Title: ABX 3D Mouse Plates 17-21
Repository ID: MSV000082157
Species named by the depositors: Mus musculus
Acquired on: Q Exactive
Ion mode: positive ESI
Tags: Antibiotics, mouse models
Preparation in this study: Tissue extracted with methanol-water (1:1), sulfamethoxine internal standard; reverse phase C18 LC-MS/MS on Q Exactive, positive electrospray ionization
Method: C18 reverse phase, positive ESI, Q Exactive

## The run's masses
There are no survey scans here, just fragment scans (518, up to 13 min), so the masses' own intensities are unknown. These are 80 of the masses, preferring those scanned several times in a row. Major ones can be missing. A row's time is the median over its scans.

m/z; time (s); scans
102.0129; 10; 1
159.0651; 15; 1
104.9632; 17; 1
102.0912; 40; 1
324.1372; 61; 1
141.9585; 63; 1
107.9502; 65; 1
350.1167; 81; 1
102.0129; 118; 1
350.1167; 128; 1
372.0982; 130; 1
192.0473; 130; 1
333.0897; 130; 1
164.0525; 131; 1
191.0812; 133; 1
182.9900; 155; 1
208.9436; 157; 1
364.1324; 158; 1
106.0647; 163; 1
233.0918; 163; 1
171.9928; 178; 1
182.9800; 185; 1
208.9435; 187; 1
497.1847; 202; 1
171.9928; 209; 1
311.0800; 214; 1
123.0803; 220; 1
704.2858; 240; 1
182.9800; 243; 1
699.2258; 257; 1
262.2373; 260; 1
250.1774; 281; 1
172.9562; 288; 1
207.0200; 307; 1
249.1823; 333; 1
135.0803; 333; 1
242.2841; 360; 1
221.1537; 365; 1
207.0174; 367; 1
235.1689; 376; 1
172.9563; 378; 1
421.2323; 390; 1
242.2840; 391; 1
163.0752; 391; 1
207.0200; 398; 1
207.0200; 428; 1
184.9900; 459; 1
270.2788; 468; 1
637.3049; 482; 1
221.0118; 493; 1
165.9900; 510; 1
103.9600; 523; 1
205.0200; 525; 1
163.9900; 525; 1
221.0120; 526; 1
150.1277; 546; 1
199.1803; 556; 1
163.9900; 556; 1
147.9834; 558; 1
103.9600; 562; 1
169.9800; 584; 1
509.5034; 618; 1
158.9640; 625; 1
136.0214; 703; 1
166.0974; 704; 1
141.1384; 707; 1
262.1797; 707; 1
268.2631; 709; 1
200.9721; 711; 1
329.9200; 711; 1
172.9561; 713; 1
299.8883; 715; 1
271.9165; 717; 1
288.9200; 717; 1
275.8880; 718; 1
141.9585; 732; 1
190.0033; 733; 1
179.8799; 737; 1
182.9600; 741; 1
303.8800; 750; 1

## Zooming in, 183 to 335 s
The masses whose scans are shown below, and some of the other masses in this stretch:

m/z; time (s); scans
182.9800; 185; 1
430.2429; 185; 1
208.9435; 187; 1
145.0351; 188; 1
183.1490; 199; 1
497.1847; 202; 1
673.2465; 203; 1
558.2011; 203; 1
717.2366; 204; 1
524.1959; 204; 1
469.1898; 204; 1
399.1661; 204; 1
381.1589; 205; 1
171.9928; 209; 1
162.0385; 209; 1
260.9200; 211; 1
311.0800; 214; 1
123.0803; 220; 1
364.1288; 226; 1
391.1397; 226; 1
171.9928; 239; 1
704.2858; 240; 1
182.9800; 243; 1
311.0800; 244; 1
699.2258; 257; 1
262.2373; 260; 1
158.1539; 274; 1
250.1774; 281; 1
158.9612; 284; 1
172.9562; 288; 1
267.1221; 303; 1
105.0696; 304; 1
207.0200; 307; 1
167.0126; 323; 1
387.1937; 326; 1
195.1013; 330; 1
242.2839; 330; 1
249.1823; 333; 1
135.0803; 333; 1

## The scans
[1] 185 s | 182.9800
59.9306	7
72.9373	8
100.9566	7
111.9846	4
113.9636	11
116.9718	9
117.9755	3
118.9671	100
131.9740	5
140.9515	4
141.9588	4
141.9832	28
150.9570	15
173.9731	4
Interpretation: Reads as inorganic or metal-containing ion. (p = 0.80)

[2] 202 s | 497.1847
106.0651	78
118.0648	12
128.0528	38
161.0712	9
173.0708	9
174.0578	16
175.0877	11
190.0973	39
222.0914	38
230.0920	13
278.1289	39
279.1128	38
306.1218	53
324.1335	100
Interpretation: Tentative composition C25H29N4O5S+. (p = 0.63).
Peaks: 106.0651: C7H8N+; 118.0648: C8H8N+; 128.0528: C6H10NS+; 161.0712: C9H9N2O+; 173.0708: C10H9N2O+; 174.0578: C7H12NO2S+; 190.0973: C10H12N3O+; 230.0920: C12H12N3O2+; 278.1289: C17H16N3O+; 306.1218: C15H18N2O5+•; 324.1335: C18H18N3O3+

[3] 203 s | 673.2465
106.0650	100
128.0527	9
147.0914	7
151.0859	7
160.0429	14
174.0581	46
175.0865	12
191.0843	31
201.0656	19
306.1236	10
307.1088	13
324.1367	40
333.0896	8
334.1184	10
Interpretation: [M+H]+ of C31H40N6O7S2; a weak lead is CC1(C)SC(CNC(=O)C(NC(=O)C(NC(=O)C(N)c2ccccc2)C2NC(C(=O)O)C(C)(C)S2)c2ccccc2)NC1C(=O)O or something close to it. (p = 0.52). Class: Carboxylic acids and derivatives.
Ranked candidates for C31H40N6O7S2 [M+H]+: CC1(C)SC(CNC(=O)C(NC(=O)C(NC(=O)C(N)c2ccccc2)C2NC(C(=O)O)C(C)(C)S2)c2ccccc2)NC1C(=O)O: 0.32; none of these: 0.68
Peaks: 106.0650: C7H8N+; 128.0527: C6H10NS+; 147.0914: C9H11N2+; 151.0859: C8H11N2O+; 160.0429: C6H10NO2S+; 174.0581: C7H12NO2S+; 175.0865: C10H11N2O+; 191.0843: C7H15N2O2S+; 307.1088: C18H15N2O3+

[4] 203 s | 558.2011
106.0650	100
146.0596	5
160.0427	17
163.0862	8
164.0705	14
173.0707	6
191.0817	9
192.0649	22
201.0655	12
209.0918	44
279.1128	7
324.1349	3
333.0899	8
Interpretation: C26H32N5O7S+; most likely C26H31N5O7S as [M+H]+. No structure assigned. (p = 0.86).
Ranked candidates for C26H31N5O7S [M+H]+: CC1(C)SC(C(NC(=O)C(N)c2ccccc2)C(=O)NC(C(=O)NCC(=O)O)c2ccccc2)NC1C(=O)O (in silico): 0.20; none of these: 0.80
Peaks: 106.0650: C7H8N+; 146.0596: C9H8NO+; 160.0427: C6H10NO2S+; 163.0862: C9H11N2O+; 164.0705: C9H10NO2+; 173.0707: C10H9N2O+; 191.0817: C10H11N2O2+; 192.0649: C10H10NO3+; 209.0918: C10H13N2O3+

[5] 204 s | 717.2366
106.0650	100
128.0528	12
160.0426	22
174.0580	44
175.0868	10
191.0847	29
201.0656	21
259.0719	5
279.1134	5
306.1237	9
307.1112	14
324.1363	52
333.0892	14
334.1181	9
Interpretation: [M+H]+ of C32H40N6O9S2; a weak lead is CC1(C)SC(CN(C(=O)O)C(=O)C(NC(=O)C(NC(=O)C(N)c2ccccc2)C2NC(C(=O)O)C(C)(C)S2)c2ccccc2)NC1C(=O)O or something close to it. (p = 0.51). Class: Carboxylic acids and derivatives.
Ranked candidates for C32H40N6O9S2 [M+H]+: CC1(C)SC(CN(C(=O)O)C(=O)C(NC(=O)C(NC(=O)C(N)c2ccccc2)C2NC(C(=O)O)C(C)(C)S2)c2ccccc2)NC1C(=O)O: 0.40; CC1(C)SC(C(NC(=O)C(NC(=O)C(NC(=O)C(N)c2ccccc2)C2NC(C(=O)O)C(C)(C)S2)c2ccccc2)C(=O)O)NC1C(=O)O: 0.16; none of these: 0.44
Peaks: 106.0650: C7H8N+; 128.0528: C6H10NS+; 160.0426: C6H10NO2S+; 174.0580: C7H12NO2S+; 175.0868: C10H11N2O+

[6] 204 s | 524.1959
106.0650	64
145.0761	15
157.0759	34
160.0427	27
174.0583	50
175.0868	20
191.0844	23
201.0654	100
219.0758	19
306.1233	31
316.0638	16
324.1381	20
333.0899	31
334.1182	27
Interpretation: C26H30N5O5S+; most likely C26H29N5O5S as [M+H]+. No structure assigned. (p = 0.78).
Peaks: 106.0650: C7H8N+; 145.0761: C9H9N2+; 157.0759: C10H9N2+; 160.0427: C6H10NO2S+; 174.0583: C7H12NO2S+; 175.0868: C10H11N2O+; 191.0844: C7H15N2O2S+; 219.0758: C11H11N2O3+

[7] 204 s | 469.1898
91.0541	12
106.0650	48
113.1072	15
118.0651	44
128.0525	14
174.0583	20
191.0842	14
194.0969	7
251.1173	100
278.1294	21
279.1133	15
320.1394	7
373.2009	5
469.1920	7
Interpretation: Formula candidates: C24H29N4O4S+, score 0.11.

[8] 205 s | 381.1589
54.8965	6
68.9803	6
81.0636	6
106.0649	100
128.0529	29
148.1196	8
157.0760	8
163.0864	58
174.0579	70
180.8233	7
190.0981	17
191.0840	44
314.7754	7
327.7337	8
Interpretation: Formula candidates: C17H25N4O4S+, score 0.26.

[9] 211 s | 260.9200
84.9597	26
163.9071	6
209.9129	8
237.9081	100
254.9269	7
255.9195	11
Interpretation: Reads as inorganic or metal-containing ion. (p = 0.80)

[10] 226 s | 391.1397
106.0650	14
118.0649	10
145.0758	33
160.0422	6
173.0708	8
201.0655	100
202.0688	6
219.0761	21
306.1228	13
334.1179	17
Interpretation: Tentative composition C21H19N4O4+. (p = 0.88).
Peaks: 106.0650: C7H8N+; 118.0649: C8H8N+; 145.0758: C9H9N2+; 173.0708: C10H9N2O+; 201.0655: C11H9N2O2+; 219.0761: C11H11N2O3+; 306.1228: C18H16N3O2+ (loss of C3H3NO2); 334.1179: C19H16N3O3+ (loss of C2H3NO)

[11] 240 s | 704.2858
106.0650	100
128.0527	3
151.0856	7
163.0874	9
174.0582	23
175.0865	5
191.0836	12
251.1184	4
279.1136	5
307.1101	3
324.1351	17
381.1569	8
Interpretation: C35H42N7O7S+; most likely C35H41N7O7S as [M+H]+. No structure assigned. (p = 0.77).
Peaks: 106.0650: C7H8N+; 163.0874: C9H11N2O+; 174.0582: C7H12NO2S+; 175.0865: C10H11N2O+

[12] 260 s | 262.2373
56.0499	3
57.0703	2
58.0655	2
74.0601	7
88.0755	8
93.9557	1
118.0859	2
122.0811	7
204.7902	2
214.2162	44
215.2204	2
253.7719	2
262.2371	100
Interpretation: [M+H]+ of C14H31NO3; a weak lead is N,N-bis(2-hydroxyethyl)decan-1-amine oxide, CCCCCCCCCC[N+]([O-])(CCO)CCO or something close to it. (p = 0.65).
Peaks: 56.0499: C3H6N+; 57.0703: C4H9+; 58.0655: C3H8N+; 74.0601: C3H8NO+; 88.0755: C4H10NO+; 118.0859: C5H12NO2+; 122.0811: C4H12NO3+; 214.2162: C13H28NO+ (loss of CH4O2); 262.2371: precursor

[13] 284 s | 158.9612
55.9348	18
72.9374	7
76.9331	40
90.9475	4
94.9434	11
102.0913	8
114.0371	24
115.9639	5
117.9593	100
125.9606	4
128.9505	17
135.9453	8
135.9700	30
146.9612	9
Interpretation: Reads as inorganic or metal-containing ion. (p = 0.80)

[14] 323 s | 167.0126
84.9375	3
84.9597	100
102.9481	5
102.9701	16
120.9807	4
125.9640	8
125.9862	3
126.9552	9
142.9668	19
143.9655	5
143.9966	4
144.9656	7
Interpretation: Reads as inorganic or metal-containing ion. (p = 0.80)

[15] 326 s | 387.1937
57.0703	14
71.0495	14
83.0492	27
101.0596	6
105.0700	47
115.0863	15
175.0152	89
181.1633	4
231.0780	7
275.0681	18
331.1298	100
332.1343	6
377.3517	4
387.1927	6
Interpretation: Formula candidates: C24H28NaO3+, score 0.08.

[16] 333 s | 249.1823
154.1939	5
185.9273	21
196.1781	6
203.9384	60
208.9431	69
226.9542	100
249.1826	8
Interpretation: Reads as inorganic or metal-containing ion. (p = 0.80)

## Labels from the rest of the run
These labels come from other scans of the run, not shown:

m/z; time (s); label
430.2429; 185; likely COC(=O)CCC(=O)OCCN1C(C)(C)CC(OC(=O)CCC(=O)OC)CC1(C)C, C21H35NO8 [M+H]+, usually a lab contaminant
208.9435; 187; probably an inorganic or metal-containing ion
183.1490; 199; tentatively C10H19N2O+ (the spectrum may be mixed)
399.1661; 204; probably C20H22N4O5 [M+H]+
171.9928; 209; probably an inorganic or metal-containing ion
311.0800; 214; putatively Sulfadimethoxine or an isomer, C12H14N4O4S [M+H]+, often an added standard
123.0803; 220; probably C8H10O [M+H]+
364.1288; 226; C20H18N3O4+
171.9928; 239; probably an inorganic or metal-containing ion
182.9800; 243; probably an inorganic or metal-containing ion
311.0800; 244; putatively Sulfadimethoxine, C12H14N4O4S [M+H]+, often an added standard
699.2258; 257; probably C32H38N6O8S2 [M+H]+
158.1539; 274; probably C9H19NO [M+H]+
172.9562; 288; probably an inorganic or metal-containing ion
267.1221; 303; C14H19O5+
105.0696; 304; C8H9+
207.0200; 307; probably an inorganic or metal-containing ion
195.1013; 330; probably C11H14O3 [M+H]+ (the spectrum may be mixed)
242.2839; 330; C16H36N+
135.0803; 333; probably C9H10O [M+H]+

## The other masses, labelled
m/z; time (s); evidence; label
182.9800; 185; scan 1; probably an inorganic or metal-containing ion
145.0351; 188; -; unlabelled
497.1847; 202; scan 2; tentatively C25H29N4O5S+
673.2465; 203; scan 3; tentatively CC1(C)SC(CNC(=O)C(NC(=O)C(NC(=O)C(N)c2ccccc2)C2NC(C(=O)O)C(C)(C)S2)c2ccccc2)NC1C(=O)O or an isomer, C31H40N6O7S2 [M+H]+
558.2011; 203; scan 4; probably C26H31N5O7S [M+H]+
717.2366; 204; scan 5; tentatively CC1(C)SC(CN(C(=O)O)C(=O)C(NC(=O)C(NC(=O)C(N)c2ccccc2)C2NC(C(=O)O)C(C)(C)S2)c2ccccc2)NC1C(=O)O or an isomer, C32H40N6O9S2 [M+H]+
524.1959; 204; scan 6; probably C26H29N5O5S [M+H]+
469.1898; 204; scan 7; unlabelled
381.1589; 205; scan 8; unlabelled
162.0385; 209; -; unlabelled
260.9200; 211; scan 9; probably an inorganic or metal-containing ion
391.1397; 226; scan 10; tentatively C21H19N4O4+
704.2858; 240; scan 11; probably C35H41N7O7S [M+H]+
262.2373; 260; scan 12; tentatively N,N-bis(2-hydroxyethyl)decan-1-amine oxide or an isomer, C14H31NO3 [M+H]+, usually a lab contaminant
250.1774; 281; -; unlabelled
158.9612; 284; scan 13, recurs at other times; probably an inorganic or metal-containing ion (perhaps background, or a peak's tail)
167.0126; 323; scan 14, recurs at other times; probably an inorganic or metal-containing ion (perhaps background, or a peak's tail)
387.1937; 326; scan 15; unlabelled
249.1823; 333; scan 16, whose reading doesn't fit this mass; unlabelled